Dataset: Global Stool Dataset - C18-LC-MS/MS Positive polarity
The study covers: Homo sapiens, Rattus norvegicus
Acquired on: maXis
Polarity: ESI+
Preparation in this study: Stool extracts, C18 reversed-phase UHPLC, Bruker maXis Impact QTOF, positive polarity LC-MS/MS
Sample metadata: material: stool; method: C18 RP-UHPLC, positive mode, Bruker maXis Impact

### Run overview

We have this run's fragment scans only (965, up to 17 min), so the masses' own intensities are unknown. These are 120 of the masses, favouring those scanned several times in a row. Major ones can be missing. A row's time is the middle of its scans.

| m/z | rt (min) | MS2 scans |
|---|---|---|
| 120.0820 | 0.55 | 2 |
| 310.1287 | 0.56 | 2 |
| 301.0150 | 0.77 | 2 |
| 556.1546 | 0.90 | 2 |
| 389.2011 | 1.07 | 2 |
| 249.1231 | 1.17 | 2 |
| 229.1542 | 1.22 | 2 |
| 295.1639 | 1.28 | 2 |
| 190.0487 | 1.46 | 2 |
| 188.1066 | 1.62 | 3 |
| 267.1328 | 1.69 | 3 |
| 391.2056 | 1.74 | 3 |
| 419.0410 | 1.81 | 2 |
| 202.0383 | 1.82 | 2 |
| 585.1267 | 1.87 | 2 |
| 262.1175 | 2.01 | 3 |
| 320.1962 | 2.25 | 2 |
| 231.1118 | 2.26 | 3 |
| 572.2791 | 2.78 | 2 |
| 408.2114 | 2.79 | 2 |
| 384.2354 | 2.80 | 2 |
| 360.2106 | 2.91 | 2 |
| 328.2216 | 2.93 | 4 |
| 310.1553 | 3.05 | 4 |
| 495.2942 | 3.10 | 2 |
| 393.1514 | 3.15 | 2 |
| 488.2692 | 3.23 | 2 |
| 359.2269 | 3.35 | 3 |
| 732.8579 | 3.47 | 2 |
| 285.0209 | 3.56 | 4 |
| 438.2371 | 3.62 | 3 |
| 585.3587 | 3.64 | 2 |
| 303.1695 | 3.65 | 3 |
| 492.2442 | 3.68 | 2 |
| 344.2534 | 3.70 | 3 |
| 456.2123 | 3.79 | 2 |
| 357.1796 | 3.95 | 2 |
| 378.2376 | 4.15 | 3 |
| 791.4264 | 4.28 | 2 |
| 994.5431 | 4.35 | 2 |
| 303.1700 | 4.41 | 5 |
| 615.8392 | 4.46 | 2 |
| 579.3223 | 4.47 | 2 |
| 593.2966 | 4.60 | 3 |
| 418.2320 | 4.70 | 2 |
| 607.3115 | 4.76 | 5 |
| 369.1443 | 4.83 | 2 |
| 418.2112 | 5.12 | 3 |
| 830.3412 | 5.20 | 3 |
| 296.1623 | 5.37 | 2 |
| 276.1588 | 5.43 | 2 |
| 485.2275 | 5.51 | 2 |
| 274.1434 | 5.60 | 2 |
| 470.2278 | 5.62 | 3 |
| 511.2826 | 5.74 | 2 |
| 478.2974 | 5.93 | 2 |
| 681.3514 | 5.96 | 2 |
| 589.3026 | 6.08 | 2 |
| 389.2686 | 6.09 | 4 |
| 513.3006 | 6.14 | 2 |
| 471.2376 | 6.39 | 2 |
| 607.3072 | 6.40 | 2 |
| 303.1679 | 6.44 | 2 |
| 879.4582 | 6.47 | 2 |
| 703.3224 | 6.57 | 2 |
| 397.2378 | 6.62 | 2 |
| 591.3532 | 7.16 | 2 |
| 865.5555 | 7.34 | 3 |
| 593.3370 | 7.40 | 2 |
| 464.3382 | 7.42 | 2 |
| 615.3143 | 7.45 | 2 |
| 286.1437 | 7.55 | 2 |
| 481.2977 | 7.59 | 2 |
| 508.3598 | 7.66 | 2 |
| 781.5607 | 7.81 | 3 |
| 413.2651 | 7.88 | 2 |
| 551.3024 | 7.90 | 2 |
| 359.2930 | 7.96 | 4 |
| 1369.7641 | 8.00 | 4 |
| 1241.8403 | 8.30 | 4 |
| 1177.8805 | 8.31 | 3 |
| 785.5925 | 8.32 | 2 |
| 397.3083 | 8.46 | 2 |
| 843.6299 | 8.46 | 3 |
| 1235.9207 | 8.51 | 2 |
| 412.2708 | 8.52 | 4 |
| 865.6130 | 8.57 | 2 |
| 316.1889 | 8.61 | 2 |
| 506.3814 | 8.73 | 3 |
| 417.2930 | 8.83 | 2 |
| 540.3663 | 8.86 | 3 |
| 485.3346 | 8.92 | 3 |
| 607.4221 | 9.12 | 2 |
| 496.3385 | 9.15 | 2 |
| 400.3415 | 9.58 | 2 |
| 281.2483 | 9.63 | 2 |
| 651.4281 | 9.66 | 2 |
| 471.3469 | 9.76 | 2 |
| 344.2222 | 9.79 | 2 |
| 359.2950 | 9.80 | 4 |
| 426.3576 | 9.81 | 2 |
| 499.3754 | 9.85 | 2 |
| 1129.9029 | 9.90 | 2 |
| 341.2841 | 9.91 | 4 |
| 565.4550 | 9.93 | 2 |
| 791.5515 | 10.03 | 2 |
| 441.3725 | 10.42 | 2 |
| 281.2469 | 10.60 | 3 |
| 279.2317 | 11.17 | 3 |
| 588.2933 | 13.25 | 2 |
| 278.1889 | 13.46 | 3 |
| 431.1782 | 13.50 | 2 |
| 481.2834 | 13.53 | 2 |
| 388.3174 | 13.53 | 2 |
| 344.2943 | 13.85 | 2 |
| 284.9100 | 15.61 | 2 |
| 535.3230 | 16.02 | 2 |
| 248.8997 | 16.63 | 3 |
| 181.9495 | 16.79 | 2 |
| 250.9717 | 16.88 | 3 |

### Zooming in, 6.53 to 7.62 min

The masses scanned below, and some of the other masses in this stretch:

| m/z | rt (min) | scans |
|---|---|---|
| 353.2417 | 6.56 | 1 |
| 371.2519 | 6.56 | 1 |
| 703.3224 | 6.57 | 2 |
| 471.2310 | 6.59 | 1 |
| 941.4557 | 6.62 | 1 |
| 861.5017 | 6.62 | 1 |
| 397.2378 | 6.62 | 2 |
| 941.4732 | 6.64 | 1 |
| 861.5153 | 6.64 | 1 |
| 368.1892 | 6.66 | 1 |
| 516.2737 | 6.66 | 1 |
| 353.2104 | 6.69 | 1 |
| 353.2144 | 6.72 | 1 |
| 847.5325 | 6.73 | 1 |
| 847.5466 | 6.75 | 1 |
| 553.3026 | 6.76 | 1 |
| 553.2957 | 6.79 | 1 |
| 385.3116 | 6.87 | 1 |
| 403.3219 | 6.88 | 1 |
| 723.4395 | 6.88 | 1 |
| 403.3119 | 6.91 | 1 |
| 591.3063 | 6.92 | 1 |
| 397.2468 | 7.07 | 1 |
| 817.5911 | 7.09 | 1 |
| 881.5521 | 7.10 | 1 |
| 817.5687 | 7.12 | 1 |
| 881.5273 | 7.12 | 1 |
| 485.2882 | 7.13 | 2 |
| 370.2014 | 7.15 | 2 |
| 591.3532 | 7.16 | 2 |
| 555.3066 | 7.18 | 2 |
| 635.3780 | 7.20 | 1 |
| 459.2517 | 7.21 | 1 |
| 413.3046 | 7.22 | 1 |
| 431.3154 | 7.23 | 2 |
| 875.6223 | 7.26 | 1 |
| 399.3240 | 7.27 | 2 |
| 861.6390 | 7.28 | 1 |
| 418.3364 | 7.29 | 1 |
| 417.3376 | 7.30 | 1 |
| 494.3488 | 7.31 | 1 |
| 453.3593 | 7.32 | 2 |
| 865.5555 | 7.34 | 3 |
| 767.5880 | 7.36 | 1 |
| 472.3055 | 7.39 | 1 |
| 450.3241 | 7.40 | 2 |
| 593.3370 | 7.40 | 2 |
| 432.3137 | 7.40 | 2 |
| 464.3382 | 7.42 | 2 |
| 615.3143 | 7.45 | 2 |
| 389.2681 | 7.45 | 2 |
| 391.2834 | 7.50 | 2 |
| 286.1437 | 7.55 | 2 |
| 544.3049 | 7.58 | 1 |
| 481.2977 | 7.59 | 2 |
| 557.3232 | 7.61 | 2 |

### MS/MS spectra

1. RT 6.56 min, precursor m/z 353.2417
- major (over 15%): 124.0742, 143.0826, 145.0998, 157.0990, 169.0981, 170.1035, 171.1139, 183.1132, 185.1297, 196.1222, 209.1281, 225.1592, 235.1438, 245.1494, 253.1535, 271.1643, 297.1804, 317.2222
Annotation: Candidate ion formulas, none certain: C19H33N2O4+, score 0.88. Top candidate: [M+H]+ of C19H32N2O4. Assuming C19H33N2O4+: fragments: 317.2222 C19H29N2O2+, 297.1804 C15H25N2O4+, 271.1643 C13H23N2O4+, 253.1535 C13H21N2O3+, 245.1494 C11H21N2O4+, 235.1438 C13H19N2O2+, 225.1592 C12H21N2O2+, 209.1281 C11H17N2O2+, 183.1132 C9H15N2O2+, 171.1139 C8H15N2O2+, 169.0981 C8H13N2O2+, 157.0990 C12H13+, 145.0998 C11H13+, 143.0826 C6H11N2O2+, 124.0742 C7H10NO+. Losses from the precursor: 2 H2O to 317.2222, C4H8 to 297.1804.

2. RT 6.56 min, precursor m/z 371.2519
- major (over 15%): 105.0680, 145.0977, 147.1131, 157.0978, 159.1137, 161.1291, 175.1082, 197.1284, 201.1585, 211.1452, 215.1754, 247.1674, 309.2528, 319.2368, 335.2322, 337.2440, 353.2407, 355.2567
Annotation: Candidate ion formulas, none certain: C19H35N2O5+, score 0.59. Top candidate: [M+H]+ of C19H34N2O5. Assuming C19H35N2O5+: peaks explained: 353.2407 C19H33N2O4+, 335.2322 C19H31N2O3+, 309.2528 C18H33N2O2+, 247.1674 C16H23O2+, 215.1754 C11H23N2O2+, 201.1585 C10H21N2O2+, 197.1284 C10H17N2O2+, 175.1082 C7H15N2O3+, 161.1291 C7H17N2O2+, 159.1137 C7H15N2O2+, 157.0978 C7H13N2O2+, 147.1131 C6H15N2O2+, 145.0977 C6H13N2O2+, 105.0680 C8H9+. Losses from the precursor: H2O to 353.2407, 2 H2O to 335.2322.

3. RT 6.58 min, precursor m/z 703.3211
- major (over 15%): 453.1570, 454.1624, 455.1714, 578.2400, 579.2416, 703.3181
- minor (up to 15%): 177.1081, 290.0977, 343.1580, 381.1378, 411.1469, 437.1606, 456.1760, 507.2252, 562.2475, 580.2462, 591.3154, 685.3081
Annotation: No confident match or formula.

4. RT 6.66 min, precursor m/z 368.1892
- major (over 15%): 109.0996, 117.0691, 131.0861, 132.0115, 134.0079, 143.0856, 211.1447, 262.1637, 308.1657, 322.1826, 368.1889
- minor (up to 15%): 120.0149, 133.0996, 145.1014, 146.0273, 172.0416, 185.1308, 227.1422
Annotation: Ion C19H30NO4S+, likely [M+H]+ of C19H29NO4S; structure open. Estimated probability 0.85.
Peak assignments:
- m/z 368.1889 precursor
- m/z 322.1826 C18H28NO2S+ loss of CH2O2
- m/z 308.1657 C17H26NO2S+ loss of C2H4O2
- m/z 262.1637 C16H24NS+ loss of C3H6O4
- m/z 227.1422 C16H19O+
- m/z 185.1308 C14H17+ loss of C5H13NO4S
- m/z 172.0416 C7H10NO2S+ loss of C12H20O2
- m/z 146.0273 C5H8NO2S+
- m/z 145.1014 C11H13+
- m/z 143.0856 C11H11+
- m/z 133.0996 C10H13+
- m/z 132.0115 C4H6NO2S+
- m/z 131.0861 C10H11+
- m/z 117.0691 C9H9+
- m/z 109.0996 C8H13+

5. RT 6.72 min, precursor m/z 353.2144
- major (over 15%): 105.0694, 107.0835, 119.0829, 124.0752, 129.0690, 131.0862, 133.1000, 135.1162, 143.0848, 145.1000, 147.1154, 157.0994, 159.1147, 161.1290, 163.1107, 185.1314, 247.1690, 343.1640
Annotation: Candidate ion formulas, none certain: C23H29O3+, score 0.14.

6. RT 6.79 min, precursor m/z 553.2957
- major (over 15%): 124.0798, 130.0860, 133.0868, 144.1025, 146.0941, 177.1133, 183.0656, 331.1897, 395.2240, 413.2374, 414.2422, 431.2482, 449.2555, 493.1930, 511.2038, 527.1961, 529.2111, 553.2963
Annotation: Unknown.

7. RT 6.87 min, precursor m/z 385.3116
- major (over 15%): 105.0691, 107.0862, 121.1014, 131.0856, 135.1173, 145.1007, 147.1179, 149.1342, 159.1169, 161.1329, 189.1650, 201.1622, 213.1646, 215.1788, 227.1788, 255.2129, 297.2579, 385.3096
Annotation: The ion is C26H41O2+. This scan alone may not settle the call. Estimated probability 0.97.
Peak assignments:
- m/z 385.3096 precursor
- m/z 297.2579 C22H33+ loss of C4H8O2
- m/z 227.1788 C17H23+ loss of C9H18O2
- m/z 215.1788 C16H23+ loss of C10H18O2
- m/z 213.1646 C16H21+ loss of C10H20O2
- m/z 201.1622 C15H21+ loss of C11H20O2
- m/z 189.1650 C14H21+ loss of C12H20O2
- m/z 161.1329 C12H17+
- m/z 159.1169 C12H15+
- m/z 147.1179 C11H15+
- m/z 145.1007 C11H13+
- m/z 135.1173 C10H15+
- m/z 131.0856 C10H11+
- m/z 121.1014 C9H13+
- m/z 107.0862 C8H11+
- m/z 105.0691 C8H9+

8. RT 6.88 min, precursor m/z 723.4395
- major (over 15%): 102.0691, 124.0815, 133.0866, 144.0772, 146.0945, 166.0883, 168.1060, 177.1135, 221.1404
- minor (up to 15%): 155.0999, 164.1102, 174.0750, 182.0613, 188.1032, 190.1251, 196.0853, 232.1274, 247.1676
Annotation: Likely HO-PEG16-OH, OCCOCCOCCOCCOCCOCCOCCOCCOCCOCCOCCOCCOCCOCCOCCOCCO or a close isomer (C32H66O17, [M+H]+).

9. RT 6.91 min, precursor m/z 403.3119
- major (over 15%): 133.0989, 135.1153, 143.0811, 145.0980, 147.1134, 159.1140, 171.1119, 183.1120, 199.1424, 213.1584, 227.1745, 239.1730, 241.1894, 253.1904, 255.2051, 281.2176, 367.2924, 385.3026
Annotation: Losses from the precursor: H2O to 385.3026, 2 H2O to 367.2924.

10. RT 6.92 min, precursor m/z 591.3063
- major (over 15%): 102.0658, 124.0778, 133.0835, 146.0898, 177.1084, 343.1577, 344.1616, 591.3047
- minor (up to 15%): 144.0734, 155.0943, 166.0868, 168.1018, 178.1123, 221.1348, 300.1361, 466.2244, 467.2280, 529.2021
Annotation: Best ion formula, uncertain: C33H41N4O6+. What was isolated is the M+2 isotope of that ion. Estimated probability 0.52.

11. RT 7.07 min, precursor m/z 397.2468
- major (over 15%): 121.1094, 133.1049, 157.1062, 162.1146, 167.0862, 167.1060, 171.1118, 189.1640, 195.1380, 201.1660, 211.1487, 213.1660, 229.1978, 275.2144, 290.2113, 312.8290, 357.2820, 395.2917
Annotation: Unknown.

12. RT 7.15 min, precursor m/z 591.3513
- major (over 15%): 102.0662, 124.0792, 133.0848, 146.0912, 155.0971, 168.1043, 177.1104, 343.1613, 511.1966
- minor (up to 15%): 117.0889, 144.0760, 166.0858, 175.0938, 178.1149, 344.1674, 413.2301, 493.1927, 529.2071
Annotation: Likely HO-PEG13-OH, OCCOCCOCCOCCOCCOCCOCCOCCOCCOCCOCCOCCOCCO (C26H54O14, [M+H]+). This scan alone may not settle the call. Estimated probability 0.73.
Ranked candidates for C26H54O14 [M+H]+:
- HO-PEG13-OH, OCCOCCOCCOCCOCCOCCOCCOCCOCCOCCOCCOCCOCCO, p=0.73
- none of these, p=0.27
Peak assignments:
- m/z 343.1613 C13H27O10+
- m/z 177.1104 C8H17O4+
- m/z 175.0938 C8H15O4+
- m/z 133.0848 C6H13O3+
- m/z 117.0889 C6H13O2+

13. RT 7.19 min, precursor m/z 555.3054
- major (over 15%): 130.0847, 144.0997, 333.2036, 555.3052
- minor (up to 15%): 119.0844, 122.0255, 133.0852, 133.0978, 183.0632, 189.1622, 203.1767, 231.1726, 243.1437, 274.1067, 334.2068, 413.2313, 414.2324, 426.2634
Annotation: Losses from the precursor: C5H7NO3 to 426.2634.

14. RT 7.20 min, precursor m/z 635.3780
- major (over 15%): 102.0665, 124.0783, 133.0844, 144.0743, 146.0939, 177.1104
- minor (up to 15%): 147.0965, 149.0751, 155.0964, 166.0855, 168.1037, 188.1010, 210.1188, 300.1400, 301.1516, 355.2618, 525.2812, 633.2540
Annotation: [M+H]+ of C28H58O15; best candidate, uncertain: HO-PEG14-OH, OCCOCCOCCOCCOCCOCCOCCOCCOCCOCCOCCOCCOCCOCCO. This scan alone may not settle the call. Estimated probability 0.67.
Ranked candidates for C28H58O15 [M+H]+:
- HO-PEG14-OH, OCCOCCOCCOCCOCCOCCOCCOCCOCCOCCOCCOCCOCCOCCO, p=0.67
- none of these, p=0.33
Peak assignments:
- m/z 301.1516 C11H25O9+
- m/z 177.1104 C8H17O4+
- m/z 133.0844 C6H13O3+

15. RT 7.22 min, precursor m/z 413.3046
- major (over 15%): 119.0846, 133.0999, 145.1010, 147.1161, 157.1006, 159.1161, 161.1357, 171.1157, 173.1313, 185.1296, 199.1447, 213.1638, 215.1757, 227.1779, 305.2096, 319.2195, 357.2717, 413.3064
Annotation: The ion is C27H41O3+. Estimated probability 1.00.
Peak assignments:
- m/z 413.3064 precursor
- m/z 305.2096 C19H29O3+ loss of C8H12
- m/z 227.1779 C17H23+ loss of C10H18O3
- m/z 213.1638 C16H21+
- m/z 185.1296 C14H17+
- m/z 173.1313 C13H17+
- m/z 171.1157 C13H15+
- m/z 159.1161 C12H15+
- m/z 157.1006 C12H13+
- m/z 147.1161 C11H15+
- m/z 145.1010 C11H13+
- m/z 133.0999 C10H13+
- m/z 119.0846 C9H11+

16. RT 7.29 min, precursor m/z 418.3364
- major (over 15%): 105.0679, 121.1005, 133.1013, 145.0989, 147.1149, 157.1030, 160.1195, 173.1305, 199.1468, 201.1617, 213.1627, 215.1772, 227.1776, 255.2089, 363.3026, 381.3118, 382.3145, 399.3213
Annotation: Best ion formula, uncertain: C27H45O3+. What was isolated is the M+1 isotope of that ion. Estimated probability 0.68.

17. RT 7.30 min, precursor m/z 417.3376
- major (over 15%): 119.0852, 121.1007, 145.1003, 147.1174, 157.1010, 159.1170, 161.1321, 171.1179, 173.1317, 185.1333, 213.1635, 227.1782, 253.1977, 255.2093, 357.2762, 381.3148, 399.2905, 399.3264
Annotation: The ion is C27H45O3+. Estimated probability 0.97. Class: Steroids and steroid derivatives. This scan alone may not settle the call.
Peak assignments:
- m/z 399.3264 C27H43O2+ loss of H2O
- m/z 381.3148 C27H41O+ loss of 2 H2O
- m/z 357.2762 C24H37O2+ loss of C3H8O
- m/z 255.2093 C19H27+ loss of C8H18O3
- m/z 227.1782 C17H23+ loss of C10H22O3
- m/z 213.1635 C16H21+
- m/z 185.1333 C14H17+
- m/z 173.1317 C13H17+
- m/z 171.1179 C13H15+
- m/z 161.1321 C12H17+
- m/z 159.1170 C12H15+
- m/z 157.1010 C12H13+
- m/z 147.1174 C11H15+
- m/z 145.1003 C11H13+
- m/z 121.1007 C9H13+
- m/z 119.0852 C9H11+

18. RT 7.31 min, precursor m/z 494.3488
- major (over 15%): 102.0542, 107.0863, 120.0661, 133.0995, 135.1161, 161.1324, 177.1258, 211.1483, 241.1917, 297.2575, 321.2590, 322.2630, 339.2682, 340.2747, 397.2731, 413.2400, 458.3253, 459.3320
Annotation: Level 3: C28H47NO6 | [M+H]+ | Thr-DCA or isomer | CC(O)C(NC(=O)CCC(C)C1CCC2C3CCC4CC(O)CCC4(C)C3CC(O)C12C)C(=O)O Ambiguous: Thr-HDCA (CC(O)C(NC(=O)CCC(C)C1CCC2C3CC(O)C4CC(O)CCC4(C)C3CCC12C)C(=O)O) fits too.
Peak assignments:
- m/z 458.3253 C28H44NO4+ loss of 2 H2O
- m/z 321.2590 C17H37O5+ loss of C11H11NO
- m/z 297.2575 C22H33+ loss of C6H15NO6
- m/z 241.1917 C18H25+
- m/z 211.1483 C16H19+
- m/z 177.1258 C12H17O+
- m/z 161.1324 C12H17+
- m/z 135.1161 C10H15+
- m/z 133.0995 C10H13+
- m/z 120.0661 C4H10NO3+
- m/z 107.0863 C8H11+
- m/z 102.0542 C4H8NO2+

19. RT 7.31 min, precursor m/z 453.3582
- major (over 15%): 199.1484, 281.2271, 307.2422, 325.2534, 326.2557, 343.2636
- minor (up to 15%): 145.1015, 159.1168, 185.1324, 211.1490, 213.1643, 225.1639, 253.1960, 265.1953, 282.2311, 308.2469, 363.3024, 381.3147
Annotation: Best ion formula, uncertain: C27H49O5+. Some main peaks are unassigned, so the spectrum may be mixed.

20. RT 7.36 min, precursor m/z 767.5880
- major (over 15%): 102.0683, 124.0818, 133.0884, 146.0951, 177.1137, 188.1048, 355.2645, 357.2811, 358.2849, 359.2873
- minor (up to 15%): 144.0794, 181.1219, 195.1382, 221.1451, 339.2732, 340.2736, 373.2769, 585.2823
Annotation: Ion C48H79O7+, likely [M+H]+ of C48H78O7; structure open. Estimated probability 0.78. Class: Steroids and steroid derivatives. This scan alone may not settle the call.
Ranked candidates for C48H78O7 [M+H]+:
- CC(CCC(=O)OC1CCC2(C)C(C1)CC(O)C1C2CCC2(C)C(C(C)CCC(=O)O)CCC12)C1CCC2C3C(O)CC4CC(O)CCC4(C)C3CCC12C, p=0.10
- CC(CCC(=O)OC1CCC2(C)C(CCC3C2CC(O)C2(C)C(C(C)CCC(=O)O)CCC32)C1)C1CCC2C3CCC4CC(O)CCC4(C)C3CC(O)C12C, p=0.07
- CC(CCC(=O)O)C1CCC2C3C(O)CC4CC(OC(=O)CCC(C)C5CCC6C7CCC8CC(O)CCC8(C)C7CC(O)C56C)CCC4(C)C3CCC12C, p=0.03
- CC(CCC(=O)OC1CCC2(C)C(C1)CC(O)C1C2CCC2(C)C(C(C)CCC(=O)O)CCC12)C1CCC2C3CC(O)C4CC(O)CCC4(C)C3CCC12C, p=0.03
- CC(CCC(=O)OC1CC2CC(O)CCC2(C)C2CCC3(C)C(C(C)CCC(=O)O)CCC3C12)C1CCC2C3C(O)CC4CC(O)CCC4(C)C3CCC12C, p=0.03
- none of these, p=0.74
Peak assignments:
- m/z 357.2811 C24H37O2+
- m/z 355.2645 C24H35O2+
- m/z 195.1382 C12H19O2+
- m/z 181.1219 C11H17O2+

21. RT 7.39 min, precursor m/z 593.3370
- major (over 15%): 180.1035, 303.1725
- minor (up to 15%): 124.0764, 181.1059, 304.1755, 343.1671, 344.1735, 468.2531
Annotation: The ion is C33H45N4O6+.

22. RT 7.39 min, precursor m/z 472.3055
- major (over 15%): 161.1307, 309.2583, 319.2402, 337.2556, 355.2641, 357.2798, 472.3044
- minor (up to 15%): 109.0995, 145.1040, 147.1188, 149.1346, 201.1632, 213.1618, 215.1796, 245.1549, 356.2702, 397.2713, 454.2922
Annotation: Best ion formula, uncertain: C26H43NNaO5+. This scan alone may not settle the call. Estimated probability 0.71.
Ranked candidates for C26H43NO5 [M+Na]+:
- glycodeoxycholic acid, CC(CCC(=O)NCC(=O)O)C1CCC2C3CCC4CC(O)CCC4(C)C3CC(O)C12C, p=0.18
- Glycohyodeoxycholic acid, CC(CCC(=O)NCC(=O)O)C1CCC2C3CC(O)C4CC(O)CCC4(C)C3CCC12C, p=0.05
- Glycoursodeoxycholic acid, CC(CCC(=O)NCC(=O)O)C1CCC2C3C(O)CC4CC(O)CCC4(C)C3CCC12C, p=0.03
- none of these, p=0.74
Peak assignments:
- m/z 472.3044 precursor
- m/z 454.2922 C26H41NNaO4+ loss of H2O
- m/z 357.2798 C24H37O2+ loss of C2H6NNaO3
- m/z 355.2641 C24H35O2+
- m/z 309.2583 C23H33+
- m/z 245.1549 C16H21O2+
- m/z 215.1796 C16H23+
- m/z 201.1632 C15H21+

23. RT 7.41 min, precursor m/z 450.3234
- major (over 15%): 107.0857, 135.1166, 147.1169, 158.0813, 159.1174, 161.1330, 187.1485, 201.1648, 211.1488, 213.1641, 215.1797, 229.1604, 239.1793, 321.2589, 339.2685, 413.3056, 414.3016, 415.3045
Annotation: Level 2: glycodeoxycholic acid | C26H43NO5 | [M+H]+ | CC(CCC(=O)NCC(=O)O)C1CCC2C3CCC4CC(O)CCC4(C)C3CC(O)C12C.
Peak assignments:
- m/z 414.3016 C26H40NO3+ loss of 2 H2O
- m/z 339.2685 C24H35O+
- m/z 239.1793 C18H23+
- m/z 229.1604 C16H21O+
- m/z 215.1797 C16H23+
- m/z 213.1641 C16H21+
- m/z 211.1488 C16H19+
- m/z 201.1648 C15H21+
- m/z 187.1485 C14H19+
- m/z 161.1330 C12H17+
- m/z 159.1174 C12H15+
- m/z 158.0813 C7H12NO3+
- m/z 147.1169 C11H15+
- m/z 135.1166 C10H15+
- m/z 107.0857 C8H11+

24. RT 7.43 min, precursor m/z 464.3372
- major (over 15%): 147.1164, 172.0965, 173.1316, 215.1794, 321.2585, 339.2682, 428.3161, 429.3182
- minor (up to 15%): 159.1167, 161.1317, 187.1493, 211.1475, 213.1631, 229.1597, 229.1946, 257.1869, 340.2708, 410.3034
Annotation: Ala-DCA, CC(NC(=O)CCC(C)C1CCC2C3CCC4CC(O)CCC4(C)C3CC(O)C12C)C(=O)O or a close isomer (C27H45NO5, [M+H]+). Estimated probability 0.92. Class: Steroids and steroid derivatives.
Peak assignments:
- m/z 428.3161 C27H42NO3+ loss of 2 H2O
- m/z 410.3034 C27H40NO2+ loss of 3 H2O
- m/z 339.2682 C24H35O+
- m/z 257.1869 C18H25O+
- m/z 229.1946 C17H25+
- m/z 229.1597 C16H21O+
- m/z 215.1794 C16H23+
- m/z 213.1631 C16H21+
- m/z 211.1475 C16H19+
- m/z 187.1493 C14H19+
- m/z 173.1316 C13H17+
- m/z 172.0965 C8H14NO3+
- m/z 161.1317 C12H17+
- m/z 159.1167 C12H15+
- m/z 147.1164 C11H15+

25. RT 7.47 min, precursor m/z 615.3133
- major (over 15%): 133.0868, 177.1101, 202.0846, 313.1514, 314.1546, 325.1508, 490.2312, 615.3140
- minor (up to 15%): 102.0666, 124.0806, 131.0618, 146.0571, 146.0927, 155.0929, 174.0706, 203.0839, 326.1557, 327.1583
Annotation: Best ion formula, uncertain: C33H44N4NaO6+. Estimated probability 0.58. Class: Tetrapyrroles and derivatives.
Ranked candidates for C33H44N4O6 [M+Na]+:
- Urobilinogen, CCC1=C(C)C(Cc2[nH]c(Cc3[nH]c(CC4NC(=O)C(C)=C4CC)c(C)c3CCC(=O)O)c(CCC(=O)O)c2C)NC1=O, p=0.47
- none of these, p=0.53
Peak assignments:
- m/z 615.3140 precursor
- m/z 155.0929 C6H11N4O+
- m/z 102.0666 C3H8N3O+

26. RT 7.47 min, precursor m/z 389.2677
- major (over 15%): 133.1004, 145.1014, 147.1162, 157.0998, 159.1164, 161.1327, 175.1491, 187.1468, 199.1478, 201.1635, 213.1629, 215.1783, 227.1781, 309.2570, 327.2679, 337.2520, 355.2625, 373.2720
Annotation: The ion is C24H37O4+. Estimated probability 0.96. Class: Steroids and steroid derivatives.
Ranked candidates:
- 3,12-Diketocholanic acid, CC(CCC(=O)O)C1CCC2C3CCC4CC(=O)CCC4(C)C3CC(=O)C12C as [M+H]+, p=0.06
- 3-alpha-7-beta-12-keto, CC(CCC(=O)O)C1CCC2C3C(O)CC4CC(O)CCC4(C)C3CC(=O)C12C as [M+H-H2O]+, p=0.05
- none of these, p=0.89
Peak assignments:
- m/z 327.2679 C23H35O+ loss of CH2O3
- m/z 309.2570 C23H33+ loss of CH4O4
- m/z 227.1781 C17H23+ loss of C7H14O4
- m/z 215.1783 C16H23+ loss of C8H14O4
- m/z 213.1629 C16H21+ loss of C8H16O4
- m/z 201.1635 C15H21+ loss of C9H16O4
- m/z 199.1478 C15H19+ loss of C9H18O4
- m/z 187.1468 C14H19+
- m/z 175.1491 C13H19+
- m/z 161.1327 C12H17+
- m/z 159.1164 C12H15+
- m/z 157.0998 C12H13+
- m/z 147.1162 C11H15+
- m/z 145.1014 C11H13+
- m/z 133.1004 C10H13+

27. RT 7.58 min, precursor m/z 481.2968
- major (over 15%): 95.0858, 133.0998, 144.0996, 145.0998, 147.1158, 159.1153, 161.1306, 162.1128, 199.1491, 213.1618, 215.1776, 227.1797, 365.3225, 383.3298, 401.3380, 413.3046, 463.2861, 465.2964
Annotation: Ion C27H45O5S+, likely [M+H-2H2O]+ of C27H48O7S; structure open. This scan alone may not settle the call. Estimated probability 0.85.
Peak assignments:
- m/z 463.2861 C27H43O4S+ loss of H2O
- m/z 401.3380 C27H45O2+ loss of SO3
- m/z 383.3298 C27H43O+ loss of H2O4S
- m/z 365.3225 C24H45S+ loss of C3O5
- m/z 215.1776 C16H23+
- m/z 213.1618 C16H21+
- m/z 161.1306 C12H17+
- m/z 159.1153 C12H15+
- m/z 147.1158 C11H15+
- m/z 145.0998 C11H13+
- m/z 133.0998 C10H13+
- m/z 95.0858 C7H11+

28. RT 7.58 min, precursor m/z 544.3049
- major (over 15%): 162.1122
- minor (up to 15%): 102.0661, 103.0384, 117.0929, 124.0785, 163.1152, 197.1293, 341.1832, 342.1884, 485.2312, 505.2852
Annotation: Losses from the precursor: C3H9N to 485.2312. Low-mass fragments fit 103.0384 C4H7O3+.

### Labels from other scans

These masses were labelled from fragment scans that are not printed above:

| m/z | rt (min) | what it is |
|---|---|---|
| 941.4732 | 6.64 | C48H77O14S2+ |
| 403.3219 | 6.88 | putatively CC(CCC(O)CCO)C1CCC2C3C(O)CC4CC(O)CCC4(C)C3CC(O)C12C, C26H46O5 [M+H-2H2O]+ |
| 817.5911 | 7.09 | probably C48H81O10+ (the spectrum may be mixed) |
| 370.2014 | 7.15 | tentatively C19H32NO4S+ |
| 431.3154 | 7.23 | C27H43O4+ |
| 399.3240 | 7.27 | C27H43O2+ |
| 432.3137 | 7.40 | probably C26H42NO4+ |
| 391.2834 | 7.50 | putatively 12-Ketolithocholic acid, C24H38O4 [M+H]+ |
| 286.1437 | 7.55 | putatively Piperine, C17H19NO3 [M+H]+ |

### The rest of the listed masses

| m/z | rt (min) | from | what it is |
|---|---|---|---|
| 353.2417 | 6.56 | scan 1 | unknown |
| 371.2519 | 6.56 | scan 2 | unknown |
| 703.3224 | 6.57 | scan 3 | unknown |
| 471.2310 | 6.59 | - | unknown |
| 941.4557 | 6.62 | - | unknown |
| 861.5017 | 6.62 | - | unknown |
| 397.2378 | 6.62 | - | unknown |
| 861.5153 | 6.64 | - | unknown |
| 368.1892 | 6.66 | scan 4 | probably C19H29NO4S [M+H]+ |
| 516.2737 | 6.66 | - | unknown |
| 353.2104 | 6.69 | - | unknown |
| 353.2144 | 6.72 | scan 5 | unknown |
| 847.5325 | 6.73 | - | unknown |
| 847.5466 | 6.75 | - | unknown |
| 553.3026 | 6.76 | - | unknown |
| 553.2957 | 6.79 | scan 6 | unknown |
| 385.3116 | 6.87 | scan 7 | probably C26H41O2+ |
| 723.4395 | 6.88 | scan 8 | likely HO-PEG16-OH or an isomer, C32H66O17 [M+H]+, usually a lab contaminant |
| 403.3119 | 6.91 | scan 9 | unknown |
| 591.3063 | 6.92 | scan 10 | perhaps an isotope peak of C33H41N4O6+ |
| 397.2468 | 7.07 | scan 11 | unknown |
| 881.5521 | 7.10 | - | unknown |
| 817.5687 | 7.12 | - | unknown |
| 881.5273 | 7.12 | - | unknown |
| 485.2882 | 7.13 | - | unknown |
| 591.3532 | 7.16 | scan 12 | likely HO-PEG13-OH, C26H54O14 [M+H]+, usually a lab contaminant |
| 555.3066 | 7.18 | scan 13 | unknown |
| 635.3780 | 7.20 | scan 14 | tentatively HO-PEG14-OH, C28H58O15 [M+H]+, usually a lab contaminant |
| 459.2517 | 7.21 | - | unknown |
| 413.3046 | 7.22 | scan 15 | C27H41O3+ |
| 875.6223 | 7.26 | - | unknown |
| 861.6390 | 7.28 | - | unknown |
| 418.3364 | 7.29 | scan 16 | perhaps an isotope peak of C27H45O3+ |
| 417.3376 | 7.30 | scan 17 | probably C27H45O3+ |
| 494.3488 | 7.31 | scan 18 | tentatively Thr-DCA or an isomer, C28H47NO6 [M+H]+ |
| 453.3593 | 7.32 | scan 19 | tentatively C27H49O5+ (the spectrum may be mixed) |
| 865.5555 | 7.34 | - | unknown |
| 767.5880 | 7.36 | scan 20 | probably C48H78O7 [M+H]+ |
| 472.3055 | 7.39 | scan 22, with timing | probably [M+Na]+ of the molecule that gives 450.3241 (putatively glycodeoxycholic acid) |
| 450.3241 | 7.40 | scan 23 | putatively glycodeoxycholic acid, C26H43NO5 [M+H]+ |
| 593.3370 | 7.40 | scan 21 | probably C33H45N4O6+ |
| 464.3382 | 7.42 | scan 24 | Ala-DCA or an isomer, C27H45NO5 [M+H]+ |
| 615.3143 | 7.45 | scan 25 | tentatively C33H44N4NaO6+ |
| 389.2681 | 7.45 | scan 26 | C24H37O4+ |
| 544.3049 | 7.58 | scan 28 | unknown |
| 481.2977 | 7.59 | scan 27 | probably C27H48O7S [M+H-2H2O]+ |
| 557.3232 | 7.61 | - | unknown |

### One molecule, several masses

- At 7.40 min, 2 masses probably come from one molecule, putatively glycodeoxycholic acid (C26H43NO5): 450.3241 [M+H]+ and 472.3055 [M+Na]+.